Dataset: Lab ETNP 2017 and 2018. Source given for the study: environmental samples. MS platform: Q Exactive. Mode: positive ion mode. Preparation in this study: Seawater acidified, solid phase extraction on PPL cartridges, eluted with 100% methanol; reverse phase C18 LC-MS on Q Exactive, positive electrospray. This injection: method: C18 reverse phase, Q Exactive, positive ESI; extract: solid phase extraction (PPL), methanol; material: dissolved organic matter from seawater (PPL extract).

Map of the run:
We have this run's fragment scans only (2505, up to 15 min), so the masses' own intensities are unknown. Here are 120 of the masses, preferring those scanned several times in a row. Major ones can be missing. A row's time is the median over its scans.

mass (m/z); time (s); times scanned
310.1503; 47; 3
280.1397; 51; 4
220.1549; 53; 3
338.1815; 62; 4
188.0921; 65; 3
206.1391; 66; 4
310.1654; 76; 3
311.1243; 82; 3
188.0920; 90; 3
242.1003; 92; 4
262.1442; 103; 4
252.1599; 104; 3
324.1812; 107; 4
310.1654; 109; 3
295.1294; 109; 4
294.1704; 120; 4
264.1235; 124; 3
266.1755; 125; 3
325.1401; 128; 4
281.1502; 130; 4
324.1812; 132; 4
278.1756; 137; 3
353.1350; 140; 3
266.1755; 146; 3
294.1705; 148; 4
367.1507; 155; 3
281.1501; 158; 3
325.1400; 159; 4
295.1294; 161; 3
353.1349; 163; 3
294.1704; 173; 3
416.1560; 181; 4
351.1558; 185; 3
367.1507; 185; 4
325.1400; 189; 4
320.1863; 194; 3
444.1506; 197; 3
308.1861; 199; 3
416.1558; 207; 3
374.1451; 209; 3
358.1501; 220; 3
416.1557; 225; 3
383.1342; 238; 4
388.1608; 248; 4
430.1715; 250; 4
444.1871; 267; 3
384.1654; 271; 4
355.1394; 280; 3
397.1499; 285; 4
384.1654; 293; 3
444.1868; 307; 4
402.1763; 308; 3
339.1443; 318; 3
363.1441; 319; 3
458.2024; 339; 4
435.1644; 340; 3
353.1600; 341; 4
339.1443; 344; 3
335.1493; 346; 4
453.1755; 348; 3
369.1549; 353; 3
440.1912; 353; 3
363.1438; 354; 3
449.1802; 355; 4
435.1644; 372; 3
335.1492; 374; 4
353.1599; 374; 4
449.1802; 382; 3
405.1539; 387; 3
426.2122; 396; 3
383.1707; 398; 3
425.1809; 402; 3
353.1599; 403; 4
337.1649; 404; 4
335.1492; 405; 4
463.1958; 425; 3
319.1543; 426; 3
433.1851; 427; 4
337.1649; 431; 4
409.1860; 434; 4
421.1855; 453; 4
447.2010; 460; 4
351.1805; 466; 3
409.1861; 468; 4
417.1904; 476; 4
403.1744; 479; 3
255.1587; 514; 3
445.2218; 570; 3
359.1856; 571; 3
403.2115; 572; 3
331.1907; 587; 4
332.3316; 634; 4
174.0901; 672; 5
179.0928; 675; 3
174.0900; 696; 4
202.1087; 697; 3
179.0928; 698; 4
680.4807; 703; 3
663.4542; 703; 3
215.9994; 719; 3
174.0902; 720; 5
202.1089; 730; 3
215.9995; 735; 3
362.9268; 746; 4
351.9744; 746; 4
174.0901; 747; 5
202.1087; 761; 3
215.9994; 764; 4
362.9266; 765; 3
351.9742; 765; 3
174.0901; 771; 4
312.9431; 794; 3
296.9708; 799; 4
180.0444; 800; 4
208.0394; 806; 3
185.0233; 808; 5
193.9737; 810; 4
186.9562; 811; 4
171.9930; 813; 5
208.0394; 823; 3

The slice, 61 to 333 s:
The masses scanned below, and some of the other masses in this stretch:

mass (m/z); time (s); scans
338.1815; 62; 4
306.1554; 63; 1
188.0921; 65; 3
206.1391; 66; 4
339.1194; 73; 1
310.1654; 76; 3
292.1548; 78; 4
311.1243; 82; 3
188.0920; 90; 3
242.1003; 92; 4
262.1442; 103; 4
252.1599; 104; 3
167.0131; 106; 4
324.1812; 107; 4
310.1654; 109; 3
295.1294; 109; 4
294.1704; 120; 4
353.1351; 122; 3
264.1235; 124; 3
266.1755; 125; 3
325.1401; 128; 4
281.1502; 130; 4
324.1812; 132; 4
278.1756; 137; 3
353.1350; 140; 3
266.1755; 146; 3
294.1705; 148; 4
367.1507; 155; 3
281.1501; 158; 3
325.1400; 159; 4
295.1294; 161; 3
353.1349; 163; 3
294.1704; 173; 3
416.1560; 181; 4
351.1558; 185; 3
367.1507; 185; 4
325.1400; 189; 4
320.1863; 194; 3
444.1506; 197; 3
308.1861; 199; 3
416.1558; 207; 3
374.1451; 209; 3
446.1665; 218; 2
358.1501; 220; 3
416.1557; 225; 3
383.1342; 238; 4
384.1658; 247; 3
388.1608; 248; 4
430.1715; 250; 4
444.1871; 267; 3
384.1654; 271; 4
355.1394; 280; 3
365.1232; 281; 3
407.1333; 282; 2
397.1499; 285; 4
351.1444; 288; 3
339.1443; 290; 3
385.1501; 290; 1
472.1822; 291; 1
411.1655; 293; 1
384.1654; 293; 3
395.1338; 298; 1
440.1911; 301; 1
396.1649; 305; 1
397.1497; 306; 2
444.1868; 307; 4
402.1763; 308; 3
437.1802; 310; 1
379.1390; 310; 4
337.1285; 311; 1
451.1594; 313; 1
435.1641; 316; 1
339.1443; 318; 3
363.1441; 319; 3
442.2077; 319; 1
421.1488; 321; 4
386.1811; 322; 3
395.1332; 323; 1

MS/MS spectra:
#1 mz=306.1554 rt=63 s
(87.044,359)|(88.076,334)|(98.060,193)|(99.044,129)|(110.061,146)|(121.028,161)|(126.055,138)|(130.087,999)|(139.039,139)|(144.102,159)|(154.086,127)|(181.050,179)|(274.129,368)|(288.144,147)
Composition C13H24NO7+; not identified further. Estimated probability 0.99.
Fragment ions: 288.144: C13H22NO6+ loss of H2O | 274.129: C12H20NO6+ loss of CH4O | 154.086: C8H12NO2+ | 144.102: C7H14NO2+ | 139.039: C7H7O3+ | 130.087: C6H12NO2+ | 126.055: C6H8NO2+ | 121.028: C7H5O2+ | 110.061: C6H8NO+ | 99.044: C5H7O2+ | 98.060: C5H8NO+ | 88.076: C4H10NO+ | 87.044: C4H7O2+

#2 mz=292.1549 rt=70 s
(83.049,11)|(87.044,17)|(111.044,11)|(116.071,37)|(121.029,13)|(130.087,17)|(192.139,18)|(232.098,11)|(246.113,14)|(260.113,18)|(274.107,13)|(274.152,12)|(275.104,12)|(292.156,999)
Composition C16H22NO4+; not identified further. This scan alone may not settle the call. Estimated probability 0.92.
Candidates, with the chance of each: O=C1CC2CC3C(=O)C4(O)N5CCCC13C4(C2)C(O)CC5 as [M+H]+, p=0.05 | CC1(O)CC(=O)C23CCC4N5CCC(O5)C42C(=O)CC3C1 as [M+H]+, p=0.04 | CC1CC23N4CCCC2(O)C2CC(C(=O)O2)C13C(O)C(O)C4 as [M+H-H2O]+ (in silico), p=0.04 | none of these, p=0.87
Fragment ions: 292.156: C16H22NO4+ (precursor) | 246.113: C14H16NO3+ loss of C2H6O | 232.098: C13H14NO3+ loss of C3H8O | 192.139: C12H18NO+ | 130.087: C6H12NO2+ | 121.029: C7H5O2+ | 116.071: C5H10NO2+ | 111.044: C6H7O2+ | 87.044: C4H7O2+ | 83.049: C5H7O+

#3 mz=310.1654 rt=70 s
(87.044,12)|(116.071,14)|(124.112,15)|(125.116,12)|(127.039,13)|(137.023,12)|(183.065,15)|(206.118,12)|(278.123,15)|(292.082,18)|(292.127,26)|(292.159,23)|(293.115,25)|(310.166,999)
Best ion formula, uncertain: C16H24NO5+. This scan alone may not settle the call.

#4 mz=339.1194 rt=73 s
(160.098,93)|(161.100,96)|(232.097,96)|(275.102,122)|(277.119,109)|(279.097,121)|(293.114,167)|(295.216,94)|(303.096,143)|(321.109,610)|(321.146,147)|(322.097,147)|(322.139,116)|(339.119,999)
Best ion formula, uncertain: C15H19N2O7+. Estimated probability 0.78.
Candidates for C15H18N2O7 [M+H]+, with the chance of each: COc1cc(N2C(=O)NC(CCC(=O)O)C2=O)cc(OC)c1OC, p=0.29 | none of these, p=0.71
Fragment ions: 339.119: C15H19N2O7+ (precursor) | 321.109: C15H17N2O6+ loss of H2O | 293.114: C14H17N2O5+ loss of CH2O2 | 279.097: C13H15N2O5+ loss of C2H4O2 | 277.119: C14H17N2O4+ loss of CH2O3 | 275.102: C14H15N2O4+ loss of CH2O2 + H2O | 232.097: C13H14NO3+ | 160.098: C7H14NO3+

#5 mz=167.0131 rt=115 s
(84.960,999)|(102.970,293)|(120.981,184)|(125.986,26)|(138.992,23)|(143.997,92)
Reads as inorganic or metal-containing ion. Estimated probability 0.80.

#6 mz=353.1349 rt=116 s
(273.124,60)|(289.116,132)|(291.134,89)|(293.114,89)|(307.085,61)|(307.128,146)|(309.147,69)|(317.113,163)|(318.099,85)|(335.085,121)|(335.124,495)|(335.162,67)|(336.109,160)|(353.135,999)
Best ion formula, uncertain: C16H21N2O7+. Estimated probability 0.85.
Fragment ions: 353.135: C16H21N2O7+ (precursor) | 336.109: C16H18NO7+ loss of NH3 | 335.124: C16H19N2O6+ loss of H2O | 317.113: C16H17N2O5+ loss of 2 H2O | 307.128: C15H19N2O5+ loss of CH2O2 | 293.114: C14H17N2O5+ loss of C2H4O2 | 291.134: C15H19N2O4+ loss of CH2O3 | 289.116: C12H19NO7+• | 273.124: C15H17N2O3+ loss of CH4O4

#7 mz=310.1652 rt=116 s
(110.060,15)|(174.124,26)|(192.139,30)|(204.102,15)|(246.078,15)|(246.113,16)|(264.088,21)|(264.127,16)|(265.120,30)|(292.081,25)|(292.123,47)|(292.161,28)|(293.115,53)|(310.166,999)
Reads as metal adduct ion. Estimated probability 0.57.

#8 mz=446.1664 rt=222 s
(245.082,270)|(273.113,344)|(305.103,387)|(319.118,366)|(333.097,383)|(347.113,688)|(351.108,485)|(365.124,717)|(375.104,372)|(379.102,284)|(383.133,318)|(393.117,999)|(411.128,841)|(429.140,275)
Best ion formula, uncertain: C19H28NO11+. Estimated probability 0.69.
Fragment ions: 429.140: C19H25O11+ loss of NH3 | 411.128: C19H23O10+ loss of H2O + NH3 | 393.117: C19H21O9+ loss of 2 H2O + NH3 | 383.133: C18H23O9+ loss of CH5NO2 | 379.102: C18H19O9+ | 365.124: C18H21O8+ | 351.108: C17H19O8+ | 347.113: C18H19O7+ | 333.097: C17H17O7+ | 319.118: C17H19O6+ | 305.103: C16H17O6+ | 273.113: C16H17O4+ | 245.082: C14H13O4+

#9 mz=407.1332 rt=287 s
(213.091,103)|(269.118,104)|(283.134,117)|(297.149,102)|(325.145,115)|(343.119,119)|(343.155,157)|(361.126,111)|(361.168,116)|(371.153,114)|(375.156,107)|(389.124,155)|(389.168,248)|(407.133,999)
Unknown.

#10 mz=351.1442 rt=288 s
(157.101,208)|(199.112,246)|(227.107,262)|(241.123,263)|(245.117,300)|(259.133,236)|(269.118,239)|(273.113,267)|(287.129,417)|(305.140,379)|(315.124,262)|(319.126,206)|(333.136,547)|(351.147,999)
Neutral losses: 2 H2O to 315.124, CH2O2 to 305.140, CH2O2 + H2O to 287.129. Small ions: 157.101 C12H13+.

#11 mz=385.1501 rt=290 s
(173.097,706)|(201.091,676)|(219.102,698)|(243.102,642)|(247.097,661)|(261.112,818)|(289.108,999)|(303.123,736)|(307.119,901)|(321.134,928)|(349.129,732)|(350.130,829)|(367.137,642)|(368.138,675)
Likely formula C18H24O9 ([M+H]+, ion C18H25O9+). Estimated probability 0.96.
Fragment ions: 349.129: C18H21O7+ loss of 2 H2O | 321.134: C17H21O6+ loss of CH2O2 + H2O | 307.119: C16H19O6+ loss of C2H6O3 | 303.123: C17H19O5+ | 289.108: C16H17O5+ | 261.112: C15H17O4+ | 247.097: C14H15O4+ | 243.102: C15H15O3+ | 219.102: C13H15O3+ | 201.091: C13H13O2+ | 173.097: C12H13O+

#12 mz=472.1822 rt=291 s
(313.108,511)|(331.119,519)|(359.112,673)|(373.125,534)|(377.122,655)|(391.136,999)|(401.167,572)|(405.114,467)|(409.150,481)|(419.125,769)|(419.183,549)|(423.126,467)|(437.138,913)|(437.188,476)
Composition C21H30NO11+; not identified further. Estimated probability 1.00.
Fragment ions: 409.150: C20H25O9+ loss of CH5NO2 | 401.167: C18H27NO9+• | 377.122: C19H21O8+ | 359.112: C19H19O7+ | 331.119: C18H19O6+ | 313.108: C18H17O5+

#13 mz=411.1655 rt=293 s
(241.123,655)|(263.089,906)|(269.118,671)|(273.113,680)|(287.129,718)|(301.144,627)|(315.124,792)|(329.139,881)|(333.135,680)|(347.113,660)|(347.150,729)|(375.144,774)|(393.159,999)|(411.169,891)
Likely formula C20H26O9 ([M+H]+, ion C20H27O9+). Estimated probability 0.93.
Fragment ions: 411.169: C20H27O9+ (precursor) | 375.144: C20H23O7+ loss of 2 H2O | 347.150: C19H23O6+ loss of CH2O2 + H2O | 347.113: C18H19O7+ | 333.135: C18H21O6+ loss of C2H6O3 | 329.139: C19H21O5+ | 315.124: C18H19O5+ | 301.144: C18H21O4+ | 287.129: C17H19O4+ | 273.113: C16H17O4+ | 269.118: C17H17O3+ | 241.123: C16H17O2+

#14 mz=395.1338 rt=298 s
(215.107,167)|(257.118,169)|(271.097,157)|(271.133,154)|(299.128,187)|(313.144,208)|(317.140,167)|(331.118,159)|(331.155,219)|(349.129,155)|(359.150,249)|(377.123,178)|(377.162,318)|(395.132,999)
Likely formula C19H22O9 ([M+H]+, ion C19H23O9+). Estimated probability 0.91.
Fragment ions: 395.132: C19H23O9+ (precursor) | 377.123: C19H21O8+ loss of H2O | 349.129: C18H21O7+ loss of CH2O2 | 331.118: C18H19O6+ loss of CH2O2 + H2O | 317.140: C18H21O5+ loss of CH2O4 | 299.128: C18H19O4+ loss of CH4O5 | 271.133: C17H19O3+ | 271.097: C16H15O4+ | 257.118: C16H17O3+ | 215.107: C14H15O2+

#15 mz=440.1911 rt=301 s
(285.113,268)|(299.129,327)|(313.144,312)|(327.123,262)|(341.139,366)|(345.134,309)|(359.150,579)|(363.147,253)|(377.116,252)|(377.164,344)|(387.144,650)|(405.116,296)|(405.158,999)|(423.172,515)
Likely formula C21H26O9 ([M+NH4]+, ion C21H30NO9+). Estimated probability 0.94.
Fragment ions: 387.144: C21H23O7+ loss of 2 H2O + NH3 | 359.150: C20H23O6+ | 345.134: C19H21O6+ | 341.139: C20H21O5+ | 327.123: C19H19O5+ | 313.144: C19H21O4+ | 299.129: C18H19O4+

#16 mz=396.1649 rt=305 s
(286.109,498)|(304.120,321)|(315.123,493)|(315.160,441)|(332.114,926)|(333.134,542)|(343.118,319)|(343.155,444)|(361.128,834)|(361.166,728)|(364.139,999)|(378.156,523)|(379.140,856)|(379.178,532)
Neutral losses: CH4O to 364.139, H2O + NH3 to 361.128. Ranked ion formulas (unconfirmed): C19H26NO8+, score 0.83. Assuming C19H26NO8+: assigned ions: 379.140 C19H23O8+, 378.156 C19H24NO7+, 364.139 C18H22NO7+, 361.128 C19H21O7+, 343.118 C19H19O6+, 333.134 C18H21O6+, 332.114 C17H18NO6+, 315.123 C18H19O5+, 286.109 C16H16NO4+.

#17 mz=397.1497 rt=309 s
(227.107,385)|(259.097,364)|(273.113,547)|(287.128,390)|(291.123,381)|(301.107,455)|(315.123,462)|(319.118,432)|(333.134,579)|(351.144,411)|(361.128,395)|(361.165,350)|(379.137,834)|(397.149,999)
Likely formula C19H24O9 ([M+H]+, ion C19H25O9+). Estimated probability 0.95.
Fragment ions: 397.149: C19H25O9+ (precursor) | 361.128: C19H21O7+ loss of 2 H2O | 351.144: C18H23O7+ loss of CH2O2 | 333.134: C18H21O6+ loss of CH2O2 + H2O | 319.118: C17H19O6+ loss of C2H6O3 | 315.123: C18H19O5+ | 301.107: C17H17O5+ | 291.123: C16H19O5+ | 287.128: C17H19O4+ | 273.113: C16H17O4+ | 259.097: C15H15O4+ | 227.107: C15H15O2+

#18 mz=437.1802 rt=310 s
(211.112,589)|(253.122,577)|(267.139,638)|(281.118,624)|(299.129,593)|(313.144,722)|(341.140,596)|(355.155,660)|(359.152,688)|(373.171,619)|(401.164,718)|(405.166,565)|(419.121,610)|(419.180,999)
Best ion formula, uncertain: C22H29O9+. Estimated probability 0.56.
Candidates for C22H28O9 [M+H]+, with the chance of each: holocanthone, CC(=O)OC1C(=O)OC2CC3C(C)=CC(=O)C(O)C3(C)C3C4(O)OCC23C1C(C)C4O, p=0.37 | none of these, p=0.63
Fragment ions: 355.155: C21H23O5+ | 341.140: C20H21O5+ | 313.144: C19H21O4+ | 299.129: C18H19O4+ | 267.139: C18H19O2+ | 253.122: C17H17O2+ | 211.112: C15H15O+

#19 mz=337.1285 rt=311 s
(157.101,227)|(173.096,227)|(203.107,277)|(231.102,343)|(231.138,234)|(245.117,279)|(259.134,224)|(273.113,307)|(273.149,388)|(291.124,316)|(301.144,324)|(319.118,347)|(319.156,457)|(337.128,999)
Composition C17H21O7+; not identified further. Estimated probability 0.98.
Fragment ions: 337.128: C17H21O7+ (precursor) | 319.118: C17H19O6+ loss of H2O | 291.124: C16H19O5+ loss of CH2O2 | 273.113: C16H17O4+ loss of CH2O2 + H2O | 259.134: C16H19O3+ loss of CH2O4 | 245.117: C15H17O3+ loss of C2H4O4 | 231.138: C15H19O2+ | 231.102: C14H15O3+ | 203.107: C13H15O2+ | 173.096: C12H13O+ | 157.101: C12H13+

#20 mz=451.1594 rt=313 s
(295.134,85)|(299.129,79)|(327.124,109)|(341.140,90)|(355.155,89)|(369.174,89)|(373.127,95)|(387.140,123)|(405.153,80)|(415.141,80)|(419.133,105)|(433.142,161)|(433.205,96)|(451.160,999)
Best ion formula, uncertain: C22H27O10+. Estimated probability 0.57.
Fragment ions: 451.160: C22H27O10+ (precursor) | 419.133: C21H23O9+ loss of CH4O | 415.141: C22H23O8+ loss of 2 H2O | 355.155: C21H23O5+ loss of CH4O5 | 341.140: C20H21O5+ | 327.124: C19H19O5+ | 299.129: C18H19O4+ | 295.134: C19H19O3+

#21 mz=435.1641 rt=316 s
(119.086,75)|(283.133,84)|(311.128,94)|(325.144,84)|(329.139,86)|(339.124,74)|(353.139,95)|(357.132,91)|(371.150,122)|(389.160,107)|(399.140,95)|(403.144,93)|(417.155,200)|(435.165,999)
Best ion formula, uncertain: C22H27O9+. This scan alone may not settle the call. Estimated probability 0.87.
Fragment ions: 435.165: C22H27O9+ (precursor) | 417.155: C22H25O8+ loss of H2O | 389.160: C21H25O7+ loss of CH2O2 | 371.150: C21H23O6+ loss of CH2O2 + H2O | 357.132: C20H21O6+ loss of C2H6O3 | 353.139: C21H21O5+ | 339.124: C20H19O5+ | 329.139: C19H21O5+ | 325.144: C20H21O4+ | 311.128: C19H19O4+ | 283.133: C18H19O3+ | 119.086: C9H11+

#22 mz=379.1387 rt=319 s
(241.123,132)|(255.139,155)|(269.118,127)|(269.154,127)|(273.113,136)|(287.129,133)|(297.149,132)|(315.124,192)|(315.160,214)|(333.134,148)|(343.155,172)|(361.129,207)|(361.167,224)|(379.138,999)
Composition C19H23O8+; not identified further. Estimated probability 0.98.
Fragment ions: 379.138: C19H23O8+ (precursor) | 361.129: C19H21O7+ loss of H2O | 333.134: C18H21O6+ loss of CH2O2 | 315.124: C18H19O5+ loss of CH2O2 + H2O | 287.129: C17H19O4+ loss of C2H4O4 | 273.113: C16H17O4+ | 269.118: C17H17O3+ | 255.139: C17H19O2+ | 241.123: C16H17O2+

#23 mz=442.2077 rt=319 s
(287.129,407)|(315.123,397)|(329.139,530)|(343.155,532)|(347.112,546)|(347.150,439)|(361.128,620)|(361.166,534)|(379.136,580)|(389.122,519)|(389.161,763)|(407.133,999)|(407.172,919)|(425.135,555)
Composition C21H32NO9+; not identified further. Estimated probability 0.99.
Fragment ions: 407.172: C21H27O8+ loss of H2O + NH3 | 389.161: C21H25O7+ loss of 2 H2O + NH3 | 361.166: C20H25O6+ | 361.128: C19H21O7+ | 347.150: C19H23O6+ | 347.112: C18H19O7+ | 343.155: C20H23O5+ | 329.139: C19H21O5+ | 315.123: C18H19O5+

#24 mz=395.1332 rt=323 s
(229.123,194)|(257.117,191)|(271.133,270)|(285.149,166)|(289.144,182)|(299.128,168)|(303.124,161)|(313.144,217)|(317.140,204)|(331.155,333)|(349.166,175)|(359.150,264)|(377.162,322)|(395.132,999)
Likely formula C19H22O9 ([M+H]+, ion C19H23O9+). Estimated probability 0.90.
Fragment ions: 395.132: C19H23O9+ (precursor) | 317.140: C18H21O5+ loss of CH2O4 | 303.124: C17H19O5+ loss of C2H4O4 | 299.128: C18H19O4+ loss of CH4O5 | 289.144: C17H21O4+ | 271.133: C17H19O3+ | 257.117: C16H17O3+ | 229.123: C15H17O2+

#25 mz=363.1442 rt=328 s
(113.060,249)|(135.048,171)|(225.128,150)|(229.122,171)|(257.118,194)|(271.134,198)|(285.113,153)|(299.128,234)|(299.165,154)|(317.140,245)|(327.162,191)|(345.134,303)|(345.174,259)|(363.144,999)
Likely formula C19H22O7 ([M+H]+, ion C19H23O7+). Estimated probability 0.76.
Candidates for C19H22O7 [M+H]+, with the chance of each: Nagilactone C, CC(C)c1oc(=O)cc2c1C(O)C1OC(=O)C3(C)C(O)C4OC4C2(C)C13, p=0.09 | CC1C(=O)OC2CC34C5OC(=O)C3(OC3OC(=O)C(C)C34C(C)C5C)C21, p=0.06 | none of these, p=0.85
Fragment ions: 363.144: C19H23O7+ (precursor) | 345.134: C19H21O6+ loss of H2O | 317.140: C18H21O5+ loss of CH2O2 | 299.128: C18H19O4+ loss of CH2O2 + H2O | 285.113: C17H17O4+ loss of C2H6O3 | 271.134: C17H19O3+ loss of C2H4O4 | 257.118: C16H17O3+ | 229.122: C15H17O2+ | 225.128: C16H17O+ | 113.060: C6H9O2+

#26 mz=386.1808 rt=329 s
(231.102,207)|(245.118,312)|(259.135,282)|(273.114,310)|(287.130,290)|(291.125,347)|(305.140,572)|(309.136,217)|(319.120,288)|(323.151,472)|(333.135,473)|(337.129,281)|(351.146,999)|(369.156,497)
Likely formula C18H24O8 ([M+NH4]+, ion C18H28NO8+).

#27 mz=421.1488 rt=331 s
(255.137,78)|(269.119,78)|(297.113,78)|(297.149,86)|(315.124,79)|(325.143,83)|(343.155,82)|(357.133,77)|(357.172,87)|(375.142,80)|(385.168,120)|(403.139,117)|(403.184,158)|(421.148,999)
Best ion formula, uncertain: C21H25O9+. This scan alone may not settle the call. Estimated probability 0.90.
Fragment ions: 421.148: C21H25O9+ (precursor) | 403.139: C21H23O8+ loss of H2O | 357.133: C20H21O6+ loss of CH2O2 + H2O | 343.155: C20H23O5+ loss of CH2O4 | 325.143: C20H21O4+ loss of CH4O5 | 315.124: C18H19O5+ | 297.149: C19H21O3+ | 297.113: C18H17O4+ | 269.119: C17H17O3+ | 255.137: C17H19O2+

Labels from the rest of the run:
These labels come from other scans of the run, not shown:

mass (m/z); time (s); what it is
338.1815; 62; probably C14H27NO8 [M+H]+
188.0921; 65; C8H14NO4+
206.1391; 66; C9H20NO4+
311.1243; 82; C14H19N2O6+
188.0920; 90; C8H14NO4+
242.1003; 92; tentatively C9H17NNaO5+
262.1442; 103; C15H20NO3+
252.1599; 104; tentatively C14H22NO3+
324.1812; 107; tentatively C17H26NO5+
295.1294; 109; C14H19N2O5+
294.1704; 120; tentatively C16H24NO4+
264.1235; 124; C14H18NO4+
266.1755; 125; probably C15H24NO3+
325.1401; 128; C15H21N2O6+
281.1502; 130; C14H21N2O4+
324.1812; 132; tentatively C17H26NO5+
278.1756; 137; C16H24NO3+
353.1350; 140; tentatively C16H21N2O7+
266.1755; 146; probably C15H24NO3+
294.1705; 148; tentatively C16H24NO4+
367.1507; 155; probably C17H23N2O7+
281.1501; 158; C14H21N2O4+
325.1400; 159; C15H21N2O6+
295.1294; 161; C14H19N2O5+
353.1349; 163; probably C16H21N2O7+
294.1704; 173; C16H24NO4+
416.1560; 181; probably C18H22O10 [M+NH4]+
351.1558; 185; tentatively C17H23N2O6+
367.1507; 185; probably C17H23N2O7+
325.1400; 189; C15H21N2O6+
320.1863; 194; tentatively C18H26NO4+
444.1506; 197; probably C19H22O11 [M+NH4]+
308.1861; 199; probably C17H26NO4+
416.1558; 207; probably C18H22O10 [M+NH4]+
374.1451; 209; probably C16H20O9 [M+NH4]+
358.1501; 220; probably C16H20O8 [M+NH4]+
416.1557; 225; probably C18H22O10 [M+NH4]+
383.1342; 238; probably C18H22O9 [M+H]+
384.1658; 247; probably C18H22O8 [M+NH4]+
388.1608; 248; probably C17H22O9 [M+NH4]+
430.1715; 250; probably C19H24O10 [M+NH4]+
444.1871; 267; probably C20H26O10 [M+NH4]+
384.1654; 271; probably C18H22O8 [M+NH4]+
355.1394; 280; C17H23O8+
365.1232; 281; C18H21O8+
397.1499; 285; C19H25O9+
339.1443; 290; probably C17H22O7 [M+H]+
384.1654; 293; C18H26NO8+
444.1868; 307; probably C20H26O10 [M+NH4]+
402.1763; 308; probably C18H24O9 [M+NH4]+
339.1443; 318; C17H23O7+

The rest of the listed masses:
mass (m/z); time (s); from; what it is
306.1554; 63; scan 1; C13H24NO7+
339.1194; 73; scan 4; tentatively C15H19N2O7+
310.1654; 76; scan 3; tentatively C16H24NO5+
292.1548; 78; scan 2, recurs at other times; probably C16H22NO4+ (perhaps background, or a peak's tail)
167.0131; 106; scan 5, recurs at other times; probably an inorganic or metal-containing ion (perhaps background, or a peak's tail)
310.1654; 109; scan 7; probably a metal adduct ion
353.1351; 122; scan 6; tentatively C16H21N2O7+
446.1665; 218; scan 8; tentatively C19H28NO11+
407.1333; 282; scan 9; no label
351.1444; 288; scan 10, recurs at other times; no label (perhaps background, or a peak's tail)
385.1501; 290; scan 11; probably C18H24O9 [M+H]+
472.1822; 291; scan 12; C21H30NO11+
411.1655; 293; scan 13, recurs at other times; probably C20H26O9 [M+H]+ (perhaps background, or a peak's tail)
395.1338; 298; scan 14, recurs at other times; probably C19H22O9 [M+H]+ (perhaps background, or a peak's tail)
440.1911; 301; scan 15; probably C21H26O9 [M+NH4]+
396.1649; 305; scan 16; no label
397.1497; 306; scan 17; probably C19H24O9 [M+H]+
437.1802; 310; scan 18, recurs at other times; tentatively C22H29O9+ (perhaps background, or a peak's tail)
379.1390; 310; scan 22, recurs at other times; C19H23O8+ (perhaps background, or a peak's tail)
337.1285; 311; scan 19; C17H21O7+
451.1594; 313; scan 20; tentatively C22H27O10+
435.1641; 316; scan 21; tentatively C22H27O9+
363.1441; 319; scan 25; probably C19H22O7 [M+H]+
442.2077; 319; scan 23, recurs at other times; C21H32NO9+ (perhaps background, or a peak's tail)
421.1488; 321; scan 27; tentatively C21H25O9+
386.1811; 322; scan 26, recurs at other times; probably C18H24O8 [M+NH4]+ (perhaps background, or a peak's tail)
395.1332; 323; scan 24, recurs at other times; probably C19H22O9 [M+H]+ (perhaps background, or a peak's tail)